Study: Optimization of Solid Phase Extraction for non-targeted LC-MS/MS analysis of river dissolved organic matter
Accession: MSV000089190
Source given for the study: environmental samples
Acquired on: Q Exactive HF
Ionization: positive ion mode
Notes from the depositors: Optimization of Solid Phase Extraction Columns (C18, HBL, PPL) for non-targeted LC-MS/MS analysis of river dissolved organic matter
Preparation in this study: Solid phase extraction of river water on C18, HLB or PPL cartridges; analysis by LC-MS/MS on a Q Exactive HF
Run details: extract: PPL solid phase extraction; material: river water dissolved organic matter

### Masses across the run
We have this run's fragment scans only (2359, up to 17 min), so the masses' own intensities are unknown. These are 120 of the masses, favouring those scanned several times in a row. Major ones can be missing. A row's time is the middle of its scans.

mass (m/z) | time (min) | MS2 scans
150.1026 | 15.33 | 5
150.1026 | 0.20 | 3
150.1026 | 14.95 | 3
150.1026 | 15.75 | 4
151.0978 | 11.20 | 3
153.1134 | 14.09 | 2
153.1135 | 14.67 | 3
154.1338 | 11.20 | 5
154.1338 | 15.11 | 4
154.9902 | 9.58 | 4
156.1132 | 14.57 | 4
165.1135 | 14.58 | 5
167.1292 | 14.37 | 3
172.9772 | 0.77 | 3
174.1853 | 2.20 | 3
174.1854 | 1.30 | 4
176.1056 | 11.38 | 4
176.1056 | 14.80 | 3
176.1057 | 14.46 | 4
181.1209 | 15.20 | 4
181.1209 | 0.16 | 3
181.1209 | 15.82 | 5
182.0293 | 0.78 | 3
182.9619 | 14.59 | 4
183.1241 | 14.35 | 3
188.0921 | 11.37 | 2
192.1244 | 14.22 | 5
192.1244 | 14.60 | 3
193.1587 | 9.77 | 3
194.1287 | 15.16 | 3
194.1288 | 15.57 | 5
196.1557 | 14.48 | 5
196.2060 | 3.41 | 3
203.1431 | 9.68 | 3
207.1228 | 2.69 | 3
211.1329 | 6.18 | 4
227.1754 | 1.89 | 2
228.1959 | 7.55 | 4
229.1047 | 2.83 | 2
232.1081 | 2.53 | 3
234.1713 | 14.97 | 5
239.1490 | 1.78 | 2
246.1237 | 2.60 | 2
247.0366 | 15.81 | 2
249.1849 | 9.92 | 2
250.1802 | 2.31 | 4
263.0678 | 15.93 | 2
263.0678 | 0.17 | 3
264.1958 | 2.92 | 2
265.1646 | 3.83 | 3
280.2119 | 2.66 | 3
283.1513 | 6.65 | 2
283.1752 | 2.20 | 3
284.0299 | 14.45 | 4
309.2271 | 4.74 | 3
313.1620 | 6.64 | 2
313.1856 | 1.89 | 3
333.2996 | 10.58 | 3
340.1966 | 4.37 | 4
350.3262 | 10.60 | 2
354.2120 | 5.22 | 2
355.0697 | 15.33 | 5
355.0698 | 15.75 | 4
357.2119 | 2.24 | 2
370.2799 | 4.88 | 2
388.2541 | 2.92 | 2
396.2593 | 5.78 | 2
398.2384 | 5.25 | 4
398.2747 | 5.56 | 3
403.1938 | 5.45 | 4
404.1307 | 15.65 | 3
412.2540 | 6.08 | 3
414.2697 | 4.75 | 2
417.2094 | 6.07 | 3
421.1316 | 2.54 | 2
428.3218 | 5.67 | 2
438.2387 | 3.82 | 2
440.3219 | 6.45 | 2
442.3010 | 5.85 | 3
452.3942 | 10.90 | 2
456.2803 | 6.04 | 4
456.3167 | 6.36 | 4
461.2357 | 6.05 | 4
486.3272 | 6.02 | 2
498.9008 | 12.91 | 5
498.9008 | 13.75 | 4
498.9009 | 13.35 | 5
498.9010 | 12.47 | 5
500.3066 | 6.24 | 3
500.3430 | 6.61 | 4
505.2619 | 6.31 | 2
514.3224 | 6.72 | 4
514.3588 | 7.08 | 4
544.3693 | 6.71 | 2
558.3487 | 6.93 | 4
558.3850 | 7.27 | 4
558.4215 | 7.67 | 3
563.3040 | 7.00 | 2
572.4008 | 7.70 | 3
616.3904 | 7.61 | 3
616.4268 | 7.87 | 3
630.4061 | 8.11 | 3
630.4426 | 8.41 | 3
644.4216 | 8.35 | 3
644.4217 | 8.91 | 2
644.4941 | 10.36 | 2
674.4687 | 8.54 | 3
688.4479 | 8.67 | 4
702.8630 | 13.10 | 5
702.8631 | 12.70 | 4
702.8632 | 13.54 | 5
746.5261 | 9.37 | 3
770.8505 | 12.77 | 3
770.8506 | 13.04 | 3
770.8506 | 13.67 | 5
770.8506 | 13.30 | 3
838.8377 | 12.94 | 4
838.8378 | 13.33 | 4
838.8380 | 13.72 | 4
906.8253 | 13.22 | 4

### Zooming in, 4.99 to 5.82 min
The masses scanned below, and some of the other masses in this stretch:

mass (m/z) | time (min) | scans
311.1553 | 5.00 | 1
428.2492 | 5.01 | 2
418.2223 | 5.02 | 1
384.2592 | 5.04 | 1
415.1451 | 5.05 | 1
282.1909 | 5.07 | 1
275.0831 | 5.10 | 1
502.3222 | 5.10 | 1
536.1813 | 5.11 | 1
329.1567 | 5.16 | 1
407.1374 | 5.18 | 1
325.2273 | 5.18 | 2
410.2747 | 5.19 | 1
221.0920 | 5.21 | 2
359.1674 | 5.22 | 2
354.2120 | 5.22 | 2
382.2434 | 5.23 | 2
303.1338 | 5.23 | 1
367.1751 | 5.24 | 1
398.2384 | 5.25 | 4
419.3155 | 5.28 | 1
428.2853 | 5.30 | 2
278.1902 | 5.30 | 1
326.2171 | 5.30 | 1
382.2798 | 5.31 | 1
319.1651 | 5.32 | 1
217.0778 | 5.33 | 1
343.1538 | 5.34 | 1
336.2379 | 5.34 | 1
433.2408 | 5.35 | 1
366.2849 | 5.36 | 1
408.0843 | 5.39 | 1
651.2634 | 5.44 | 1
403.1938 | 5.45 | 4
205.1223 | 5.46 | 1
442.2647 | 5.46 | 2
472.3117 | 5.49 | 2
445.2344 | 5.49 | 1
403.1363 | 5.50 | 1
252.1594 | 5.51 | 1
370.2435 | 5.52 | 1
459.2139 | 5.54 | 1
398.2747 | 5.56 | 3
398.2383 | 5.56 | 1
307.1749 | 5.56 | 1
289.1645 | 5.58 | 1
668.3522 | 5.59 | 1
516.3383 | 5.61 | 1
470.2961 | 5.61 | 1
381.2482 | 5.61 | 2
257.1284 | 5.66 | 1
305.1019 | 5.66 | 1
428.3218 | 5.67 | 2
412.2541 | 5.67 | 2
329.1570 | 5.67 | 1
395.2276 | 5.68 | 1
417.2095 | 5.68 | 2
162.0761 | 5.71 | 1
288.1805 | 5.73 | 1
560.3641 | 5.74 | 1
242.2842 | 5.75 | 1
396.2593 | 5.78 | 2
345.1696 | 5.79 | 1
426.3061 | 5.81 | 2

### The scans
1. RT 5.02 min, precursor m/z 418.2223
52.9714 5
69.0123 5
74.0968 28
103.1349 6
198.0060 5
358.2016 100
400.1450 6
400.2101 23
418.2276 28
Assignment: Tentative formulas, best first: C23H32NO6+, score 0.94. If right, neutral C23H31NO6, [M+H]+. If C23H32NO6+: peaks explained: 358.2016 C21H28NO4+, 74.0968 C4H12N+. Precursor loses C2H4O2 to 358.2016.

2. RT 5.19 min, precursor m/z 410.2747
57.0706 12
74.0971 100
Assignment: Best ion formula, uncertain: C19H40NO8+. This ion alone may not settle the call.
Annotated peaks: m/z 57.0706 C4H9+; m/z 74.0971 C4H12N+

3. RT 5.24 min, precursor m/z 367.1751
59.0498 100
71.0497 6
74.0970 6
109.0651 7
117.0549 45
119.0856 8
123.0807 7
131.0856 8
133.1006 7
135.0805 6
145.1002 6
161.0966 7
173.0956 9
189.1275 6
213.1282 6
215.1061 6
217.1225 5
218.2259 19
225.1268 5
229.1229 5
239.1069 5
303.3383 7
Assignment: Best ion formula, uncertain: C19H27O7+.
Candidates for C19H26O7 [M+H]+, with the chance of each: 0.14 C=C1C(=O)OCC2(CC)CC(OC(=O)C(C)CO)C3C(C)C(=O)OC3C12; 0.86 other
Annotated peaks: m/z 59.0498 C3H7O+; m/z 71.0497 C4H7O+; m/z 109.0651 C7H9O+; m/z 117.0549 C5H9O3+; m/z 119.0856 C9H11+; m/z 123.0807 C8H11O+; m/z 131.0856 C10H11+; m/z 133.1006 C10H13+; m/z 135.0805 C9H11O+; m/z 161.0966 C11H13O+; m/z 173.0956 C12H13O+; m/z 189.1275 C13H17O+; m/z 213.1282 C15H17O+; m/z 215.1061 C14H15O2+; m/z 217.1225 C14H17O2+; m/z 225.1268 C16H17O+; m/z 229.1229 C15H17O2+; m/z 239.1069 C16H15O2+

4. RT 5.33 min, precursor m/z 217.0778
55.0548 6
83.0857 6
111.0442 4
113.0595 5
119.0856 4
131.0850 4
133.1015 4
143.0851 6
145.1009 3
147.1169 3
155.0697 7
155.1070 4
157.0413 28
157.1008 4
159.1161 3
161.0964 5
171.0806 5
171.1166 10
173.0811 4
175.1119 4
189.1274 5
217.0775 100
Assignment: Best ion formula, uncertain: C13H14OP+. The call may need more than this one scan.

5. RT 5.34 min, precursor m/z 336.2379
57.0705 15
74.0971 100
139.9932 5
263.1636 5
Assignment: Best ion formula, uncertain: C16H34NO6+.
Annotated peaks: m/z 57.0705 C4H9+; m/z 74.0971 C4H12N+

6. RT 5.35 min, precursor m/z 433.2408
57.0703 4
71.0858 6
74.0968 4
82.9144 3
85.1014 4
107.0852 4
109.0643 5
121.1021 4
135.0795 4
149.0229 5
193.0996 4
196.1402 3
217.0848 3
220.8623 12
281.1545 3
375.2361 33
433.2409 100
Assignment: C19H38NaO9+; most likely C19H38O9 as [M+Na]+. No structure assigned. Class: Carboxylic acids and derivatives. This ion alone may not settle the call.
Annotated peaks: m/z 57.0703 C4H9+; m/z 71.0858 C5H11+; m/z 85.1014 C6H13+; m/z 107.0852 C8H11+; m/z 109.0643 C7H9O+; m/z 121.1021 C9H13+; m/z 149.0229 C8H5O3+; m/z 375.2361 C17H36NaO7+; m/z 433.2409 precursor

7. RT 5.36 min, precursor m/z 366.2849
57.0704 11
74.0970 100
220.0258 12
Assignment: Best ion formula, uncertain: C18H40NO6+.
Annotated peaks: m/z 57.0704 C4H9+

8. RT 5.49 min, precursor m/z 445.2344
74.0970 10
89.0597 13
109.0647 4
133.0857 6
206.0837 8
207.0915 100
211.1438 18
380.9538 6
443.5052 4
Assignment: C25H29N6O2+; most likely C25H28N6O2 as [M+H]+. No structure assigned. Class: Benzene and substituted derivatives.
Annotated peaks: m/z 74.0970 C4H12N+; m/z 109.0647 C7H9O+; m/z 207.0915 C14H11N2+; m/z 211.1438 C11H19N2O2+

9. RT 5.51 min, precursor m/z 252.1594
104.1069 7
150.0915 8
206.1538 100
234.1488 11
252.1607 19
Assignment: C14H22NO3+; most likely C14H21NO3 as [M+H]+. No structure assigned.
Candidates for C14H21NO3 [M+H]+, with the chance of each: 0.15 2-(4-methoxyanilino)heptanoic acid, CCCCCC(Nc1ccc(OC)cc1)C(=O)O; 0.03 2-(4-methoxyanilino)-3-methylhexanoic acid, CCCC(C)C(Nc1ccc(OC)cc1)C(=O)O; 0.82 other
Annotated peaks: m/z 104.1069 C5H14NO+; m/z 150.0915 C9H12NO+; m/z 206.1538 C13H20NO+; m/z 234.1488 C14H20NO2+; m/z 252.1607 precursor

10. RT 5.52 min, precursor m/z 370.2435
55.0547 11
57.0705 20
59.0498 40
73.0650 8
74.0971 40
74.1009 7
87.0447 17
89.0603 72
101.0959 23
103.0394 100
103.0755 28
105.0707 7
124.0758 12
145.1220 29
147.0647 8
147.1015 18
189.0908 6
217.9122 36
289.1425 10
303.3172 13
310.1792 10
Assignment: Composition C16H36NO8+; not identified further.
Annotated peaks: m/z 55.0547 C4H7+; m/z 57.0705 C4H9+; m/z 59.0498 C3H7O+; m/z 73.0650 C4H9O+; m/z 87.0447 C4H7O2+; m/z 89.0603 C4H9O2+; m/z 101.0959 C6H13O+; m/z 103.0394 C4H7O3+; m/z 103.0755 C5H11O2+; m/z 105.0707 C8H9+; m/z 145.1220 C8H17O2+; m/z 147.0647 C6H11O4+; m/z 147.1015 C7H15O3+; m/z 189.0908 C12H13O2+

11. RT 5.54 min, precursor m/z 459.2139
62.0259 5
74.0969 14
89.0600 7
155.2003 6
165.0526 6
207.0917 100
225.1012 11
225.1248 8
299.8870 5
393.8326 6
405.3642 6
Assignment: C25H27N6O3+; most likely C25H26N6O3 as [M+H]+. No structure assigned.
Candidates for C25H26N6O3 [M+H]+, with the chance of each: 0.22 CCCCc1nc(C)c(CC(=O)O)c(=O)n1Cc1ccc(-c2ccccc2-c2nn[nH]n2)cc1; 0.05 CCCCc1c(C=O)n(C(=O)CC)c(=O)n1Cc1ccc(-c2ccccc2-c2nn[nH]n2)cc1; 0.73 other
Annotated peaks: m/z 74.0969 C4H12N+; m/z 207.0917 C14H11N2+; m/z 225.1012 C12H11N5+•

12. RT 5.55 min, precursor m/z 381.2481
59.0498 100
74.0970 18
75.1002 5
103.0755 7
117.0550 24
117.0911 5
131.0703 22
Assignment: C18H37O8+; most likely C18H36O8 as [M+H]+. No structure assigned. Class: Organooxygen compounds.
Candidates for C18H36O8 [M+H]+, with the chance of each: 0.18 CC(O)COC(C)COC(C)COC(C)COC(C)COC(C)C(=O)O (in silico); 0.05 CC(O)COC(C)COC(C)COC(C)C(=O)OC(C)COC(C)CO; 0.03 CC(O)COC(C)COC(C)COC(C)COC(C)COCCC(=O)O; 0.74 other
Annotated peaks: m/z 59.0498 C3H7O+; m/z 103.0755 C5H11O2+; m/z 117.0550 C5H9O3+; m/z 117.0911 C6H13O2+; m/z 131.0703 C6H11O3+

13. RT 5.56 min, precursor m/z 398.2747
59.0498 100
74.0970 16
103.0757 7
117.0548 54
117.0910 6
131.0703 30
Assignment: Appears at about the same time as scan 12, and the two masses fit one molecule, C18H36O8, as [M+H]+ there and [M+NH4]+ here. The ion is then C18H40NO8+.
Candidates for C18H36O8 [M+NH4]+, with the chance of each: 0.06 CC(O)COC(C)COC(C)COC(C)C(=O)OC(C)COC(C)CO; 0.04 COCCOCCOCCOCCOCCOCCC(=O)OC(C)(C)C; 0.90 other
Annotated peaks: m/z 59.0498 C3H7O+; m/z 103.0757 C5H11O2+; m/z 117.0548 C5H9O3+; m/z 117.0910 C6H13O2+; m/z 131.0703 C6H11O3+

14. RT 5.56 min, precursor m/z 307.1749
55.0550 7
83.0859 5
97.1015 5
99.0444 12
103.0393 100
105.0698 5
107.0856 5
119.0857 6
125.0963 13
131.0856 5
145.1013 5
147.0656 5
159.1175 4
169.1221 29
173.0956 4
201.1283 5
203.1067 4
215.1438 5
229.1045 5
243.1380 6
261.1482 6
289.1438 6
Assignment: Composition C14H27O7+; not identified further. This ion alone may not settle the call.
Annotated peaks: m/z 55.0550 C4H7+; m/z 83.0859 C6H11+; m/z 97.1015 C7H13+; m/z 99.0444 C5H7O2+; m/z 103.0393 C4H7O3+; m/z 105.0698 C8H9+; m/z 107.0856 C8H11+; m/z 119.0857 C9H11+; m/z 125.0963 C8H13O+; m/z 131.0856 C10H11+; m/z 145.1013 C11H13+; m/z 147.0656 C6H11O4+; m/z 159.1175 C12H15+; m/z 169.1221 C10H17O2+; m/z 173.0956 C12H13O+; m/z 203.1067 C13H15O2+

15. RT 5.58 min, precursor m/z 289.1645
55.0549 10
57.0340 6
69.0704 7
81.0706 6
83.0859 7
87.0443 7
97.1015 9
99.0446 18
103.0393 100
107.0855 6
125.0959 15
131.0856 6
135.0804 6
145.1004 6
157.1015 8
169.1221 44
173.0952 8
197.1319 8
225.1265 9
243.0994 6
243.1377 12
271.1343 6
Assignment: Composition C14H25O6+; not identified further.
Annotated peaks: m/z 55.0549 C4H7+; m/z 57.0340 C3H5O+; m/z 69.0704 C5H9+; m/z 81.0706 C6H9+; m/z 83.0859 C6H11+; m/z 87.0443 C4H7O2+; m/z 97.1015 C7H13+; m/z 99.0446 C5H7O2+; m/z 103.0393 C4H7O3+; m/z 107.0855 C8H11+; m/z 125.0959 C8H13O+; m/z 131.0856 C10H11+; m/z 135.0804 C9H11O+; m/z 157.1015 C12H13+; m/z 169.1221 C10H17O2+

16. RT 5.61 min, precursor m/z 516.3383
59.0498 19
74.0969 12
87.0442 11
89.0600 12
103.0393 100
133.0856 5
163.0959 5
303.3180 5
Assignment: C23H50NO11+; most likely C23H46O11 as [M+NH4]+. No structure assigned.
Candidates for C23H46O11 [M+NH4]+, with the chance of each: 0.48 COCCOCCOCCOCCOCCOCCOCCOCCOCC(=O)OC(C)(C)C; 0.03 CCC(C)COCCOCCOCCOCCOCCOCCOCCOCCOCC(=O)O; 0.03 CCCCCOCCOCCOCCOCCOCCOCCOCCOCCOCC(=O)O; 0.46 other
Annotated peaks: m/z 59.0498 C3H7O+; m/z 87.0442 C4H7O2+; m/z 89.0600 C4H9O2+; m/z 103.0393 C4H7O3+; m/z 133.0856 C6H13O3+; m/z 163.0959 C7H15O4+

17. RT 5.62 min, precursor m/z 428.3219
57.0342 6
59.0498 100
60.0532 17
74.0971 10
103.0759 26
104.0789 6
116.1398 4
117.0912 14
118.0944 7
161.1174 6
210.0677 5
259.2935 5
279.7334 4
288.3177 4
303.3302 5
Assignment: C20H46NO8+; most likely C20H42O8 as [M+NH4]+. No structure assigned. Class: Organooxygen compounds.
Candidates for C20H42O8 [M+NH4]+, with the chance of each: 0.13 CC(O)COC(C)COC(C)COC(C)COC(C)COC(C)COCCO (in silico); 0.04 CC(CO)OCC(C)OCC(C)OCC(C)OCC(C)OCC(C)OCCO (in silico); 0.83 other
Annotated peaks: m/z 57.0342 C3H5O+; m/z 59.0498 C3H7O+; m/z 103.0759 C5H11O2+; m/z 117.0912 C6H13O2+; m/z 161.1174 C8H17O3+

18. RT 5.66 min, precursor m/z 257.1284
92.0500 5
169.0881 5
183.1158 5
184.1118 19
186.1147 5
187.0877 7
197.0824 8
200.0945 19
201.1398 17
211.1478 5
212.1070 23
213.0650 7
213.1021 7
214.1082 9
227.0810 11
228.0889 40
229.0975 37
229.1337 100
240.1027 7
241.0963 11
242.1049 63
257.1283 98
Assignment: Composition C15H17N2O2+; not identified further.
Annotated peaks: m/z 92.0500 C6H6N+; m/z 184.1118 C13H14N+; m/z 187.0877 C11H11N2O+; m/z 200.0945 C12H12N2O+•; m/z 201.1398 C13H17N2+; m/z 212.1070 C14H14NO+; m/z 213.1021 C13H13N2O+; m/z 227.0810 C13H11N2O2+; m/z 228.0889 C13H12N2O2+•; m/z 229.0975 C13H13N2O2+; m/z 229.1337 C14H17N2O+; m/z 240.1027 C15H14NO2+; m/z 242.1049 C14H14N2O2+•; m/z 257.1283 precursor

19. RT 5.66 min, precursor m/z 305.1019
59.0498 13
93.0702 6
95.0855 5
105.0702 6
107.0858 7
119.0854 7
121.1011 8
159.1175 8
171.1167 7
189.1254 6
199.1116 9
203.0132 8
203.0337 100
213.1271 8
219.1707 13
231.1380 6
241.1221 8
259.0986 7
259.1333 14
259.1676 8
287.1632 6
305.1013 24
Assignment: C16H17O6+; most likely C16H16O6 as [M+H]+. No structure assigned.
Candidates for C16H16O6 [M+H]+, with the chance of each: 0.26 Oxypeucedanin, CC(C)(O)C(O)COc1c2ccoc2cc2oc(=O)ccc12; 0.04 Heraclenol, CC(C)(O)C(O)COc1c2occc2cc2ccc(=O)oc12; 0.70 other
Annotated peaks: m/z 59.0498 C3H7O+; m/z 93.0702 C7H9+; m/z 95.0855 C7H11+; m/z 105.0702 C8H9+; m/z 107.0858 C8H11+; m/z 119.0854 C9H11+; m/z 121.1011 C9H13+; m/z 159.1175 C12H15+; m/z 171.1167 C13H15+; m/z 199.1116 C14H15O+; m/z 203.0337 C11H7O4+; m/z 305.1013 precursor

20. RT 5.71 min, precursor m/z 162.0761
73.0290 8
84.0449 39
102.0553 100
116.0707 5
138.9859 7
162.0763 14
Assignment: Composition C6H12NO4+; not identified further.
Annotated peaks: m/z 73.0290 C3H5O2+; m/z 84.0449 C4H6NO+; m/z 102.0553 C4H8NO2+; m/z 116.0707 C5H10NO2+; m/z 162.0763 precursor

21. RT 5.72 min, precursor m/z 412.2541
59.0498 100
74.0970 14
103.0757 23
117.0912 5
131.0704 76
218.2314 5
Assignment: C18H38NO9+; most likely C18H34O9 as [M+NH4]+. No structure assigned.
Annotated peaks: m/z 59.0498 C3H7O+; m/z 103.0757 C5H11O2+; m/z 117.0912 C6H13O2+; m/z 131.0704 C6H11O3+

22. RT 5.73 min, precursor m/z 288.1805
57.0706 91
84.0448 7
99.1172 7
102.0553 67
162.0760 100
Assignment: C14H26NO5+; most likely C14H25NO5 as [M+H]+. No structure assigned. Class: Carboxylic acids and derivatives.
Annotated peaks: m/z 57.0706 C4H9+; m/z 84.0448 C4H6NO+; m/z 99.1172 C7H15+; m/z 102.0553 C4H8NO2+; m/z 162.0760 C6H12NO4+

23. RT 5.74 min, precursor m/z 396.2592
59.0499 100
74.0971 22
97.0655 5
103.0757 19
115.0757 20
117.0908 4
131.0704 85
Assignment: Composition C18H38NO8+; not identified further.
Annotated peaks: m/z 59.0499 C3H7O+; m/z 97.0655 C6H9O+; m/z 103.0757 C5H11O2+; m/z 115.0757 C6H11O2+; m/z 117.0908 C6H13O2+; m/z 131.0704 C6H11O3+

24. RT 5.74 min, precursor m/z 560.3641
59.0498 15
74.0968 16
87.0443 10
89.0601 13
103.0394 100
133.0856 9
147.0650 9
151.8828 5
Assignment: C25H54NO12+; most likely C25H50O12 as [M+NH4]+. No structure assigned.
Candidates for C25H50O12 [M+NH4]+, with the chance of each: 0.50 COCCOCCOCCOCCOCCOCCOCCOCCOCCOCC(=O)OC(C)(C)C; 0.50 other
Annotated peaks: m/z 59.0498 C3H7O+; m/z 87.0443 C4H7O2+; m/z 89.0601 C4H9O2+; m/z 103.0394 C4H7O3+; m/z 133.0856 C6H13O3+; m/z 147.0650 C6H11O4+

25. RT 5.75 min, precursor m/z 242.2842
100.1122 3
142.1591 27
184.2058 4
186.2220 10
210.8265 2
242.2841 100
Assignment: C16H36N, seen as [M]+; assigned to Tetrabutylammonium, CCCC[N+](CCCC)(CCCC)CCCC. Class: Organonitrogen compounds.
Candidates for C16H36N [M]+, with the chance of each: 0.95 Tetrabutylammonium, CCCC[N+](CCCC)(CCCC)CCCC; 0.05 other
Annotated peaks: m/z 100.1122 C6H14N+; m/z 142.1591 C9H20N+; m/z 184.2058 C12H26N+; m/z 186.2220 C12H28N+; m/z 242.2841 precursor

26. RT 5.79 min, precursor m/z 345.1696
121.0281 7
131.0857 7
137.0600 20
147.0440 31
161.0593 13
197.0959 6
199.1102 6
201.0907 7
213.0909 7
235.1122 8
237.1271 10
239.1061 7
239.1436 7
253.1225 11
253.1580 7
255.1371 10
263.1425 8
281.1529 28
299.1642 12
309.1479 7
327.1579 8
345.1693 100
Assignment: Composition C20H25O5+; not identified further.
Annotated peaks: m/z 121.0281 C7H5O2+; m/z 131.0857 C10H11+; m/z 137.0600 C8H9O2+; m/z 147.0440 C9H7O2+; m/z 161.0593 C10H9O2+; m/z 197.0959 C14H13O+; m/z 201.0907 C13H13O2+; m/z 213.0909 C14H13O2+; m/z 235.1122 C17H15O+; m/z 237.1271 C17H17O+; m/z 239.1061 C16H15O2+; m/z 239.1436 C17H19O+; m/z 253.1225 C17H17O2+; m/z 263.1425 C19H19O+; m/z 299.1642 C19H23O3+; m/z 345.1693 precursor

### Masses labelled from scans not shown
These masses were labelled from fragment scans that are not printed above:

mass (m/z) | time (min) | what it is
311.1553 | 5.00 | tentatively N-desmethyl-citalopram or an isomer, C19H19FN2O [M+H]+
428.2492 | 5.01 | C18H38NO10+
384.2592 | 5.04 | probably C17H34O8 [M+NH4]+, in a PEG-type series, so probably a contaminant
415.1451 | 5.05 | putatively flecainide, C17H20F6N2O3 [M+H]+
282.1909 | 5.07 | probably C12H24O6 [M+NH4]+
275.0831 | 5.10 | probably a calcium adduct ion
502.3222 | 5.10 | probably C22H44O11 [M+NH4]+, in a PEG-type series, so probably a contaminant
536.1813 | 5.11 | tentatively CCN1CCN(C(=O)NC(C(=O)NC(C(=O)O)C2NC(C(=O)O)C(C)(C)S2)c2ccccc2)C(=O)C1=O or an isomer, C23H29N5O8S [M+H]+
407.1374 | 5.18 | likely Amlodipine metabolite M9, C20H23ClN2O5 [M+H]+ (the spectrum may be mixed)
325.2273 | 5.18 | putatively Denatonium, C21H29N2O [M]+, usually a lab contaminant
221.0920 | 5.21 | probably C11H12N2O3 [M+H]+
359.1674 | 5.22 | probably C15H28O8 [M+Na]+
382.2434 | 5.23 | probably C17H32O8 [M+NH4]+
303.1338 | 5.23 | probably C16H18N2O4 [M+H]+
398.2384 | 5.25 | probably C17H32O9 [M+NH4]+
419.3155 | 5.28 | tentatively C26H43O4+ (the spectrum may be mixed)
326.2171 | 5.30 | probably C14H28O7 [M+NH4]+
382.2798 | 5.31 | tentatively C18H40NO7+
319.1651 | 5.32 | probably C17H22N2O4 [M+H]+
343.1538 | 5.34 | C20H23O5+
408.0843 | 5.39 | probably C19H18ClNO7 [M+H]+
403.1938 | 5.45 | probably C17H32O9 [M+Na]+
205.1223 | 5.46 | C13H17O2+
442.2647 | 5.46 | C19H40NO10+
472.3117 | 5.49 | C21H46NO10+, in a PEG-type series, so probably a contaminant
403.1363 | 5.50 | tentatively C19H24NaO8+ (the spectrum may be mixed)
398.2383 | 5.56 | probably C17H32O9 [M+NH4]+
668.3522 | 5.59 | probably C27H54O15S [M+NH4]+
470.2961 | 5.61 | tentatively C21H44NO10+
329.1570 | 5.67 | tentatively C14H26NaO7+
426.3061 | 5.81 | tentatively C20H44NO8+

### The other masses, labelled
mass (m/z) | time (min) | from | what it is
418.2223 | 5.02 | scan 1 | no label
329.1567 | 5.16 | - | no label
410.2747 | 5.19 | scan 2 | tentatively C19H40NO8+
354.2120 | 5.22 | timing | probably [M+NH4]+ of the molecule that gives 359.1674 (C15H28O8)
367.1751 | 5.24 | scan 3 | tentatively C19H27O7+
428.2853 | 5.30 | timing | probably [M+NH4]+ of the molecule that gives 433.2408 (C19H38O9)
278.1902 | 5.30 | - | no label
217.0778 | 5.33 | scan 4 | tentatively C13H14OP+
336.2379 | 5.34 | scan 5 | tentatively C16H34NO6+
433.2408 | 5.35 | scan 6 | probably C19H38O9 [M+Na]+
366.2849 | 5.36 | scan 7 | tentatively C18H40NO6+
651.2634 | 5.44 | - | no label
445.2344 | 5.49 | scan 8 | probably C25H28N6O2 [M+H]+
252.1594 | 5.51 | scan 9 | probably C14H21NO3 [M+H]+
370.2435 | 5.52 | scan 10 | C16H36NO8+
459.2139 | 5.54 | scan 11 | probably C25H26N6O3 [M+H]+
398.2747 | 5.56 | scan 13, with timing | probably [M+NH4]+ of the molecule that gives 381.2482 (C18H36O8)
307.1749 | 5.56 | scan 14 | probably C14H27O7+
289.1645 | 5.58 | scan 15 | C14H25O6+
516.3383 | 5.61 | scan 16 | probably C23H46O11 [M+NH4]+, in a PEG-type series, so probably a contaminant
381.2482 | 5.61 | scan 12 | probably C18H36O8 [M+H]+
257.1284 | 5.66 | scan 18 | C15H17N2O2+
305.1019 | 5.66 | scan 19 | probably C16H16O6 [M+H]+
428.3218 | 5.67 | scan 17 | probably C20H42O8 [M+NH4]+
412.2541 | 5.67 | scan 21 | probably C18H34O9 [M+NH4]+
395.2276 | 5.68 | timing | probably [M+H]+ of the molecule that gives 412.2541 (C18H34O9)
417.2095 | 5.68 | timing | probably [M+Na]+ of the molecule that gives 412.2541 (C18H34O9)
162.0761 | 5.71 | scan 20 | C6H12NO4+
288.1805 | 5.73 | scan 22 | probably C14H25NO5 [M+H]+
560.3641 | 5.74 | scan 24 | probably C25H50O12 [M+NH4]+, in a PEG-type series, so probably a contaminant
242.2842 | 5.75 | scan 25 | Tetrabutylammonium, C16H36N [M]+, usually a lab contaminant
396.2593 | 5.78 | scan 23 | C18H38NO8+
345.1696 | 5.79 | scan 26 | C20H25O5+

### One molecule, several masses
- At 5.22 min, 2 masses probably come from one molecule, C15H28O8: 359.1674 [M+Na]+ and 354.2120 [M+NH4]+.
- At 5.35 min, 2 masses probably come from one molecule, C19H38O9: 433.2408 [M+Na]+ and 428.2853 [M+NH4]+.
- At 5.61 min, 2 masses probably come from one molecule, C18H36O8: 381.2482 [M+H]+ and 398.2747 [M+NH4]+.
- At 5.67 min, 3 masses probably come from one molecule, C18H34O9: 412.2541 [M+NH4]+, 395.2276 [M+H]+ and 417.2095 [M+Na]+.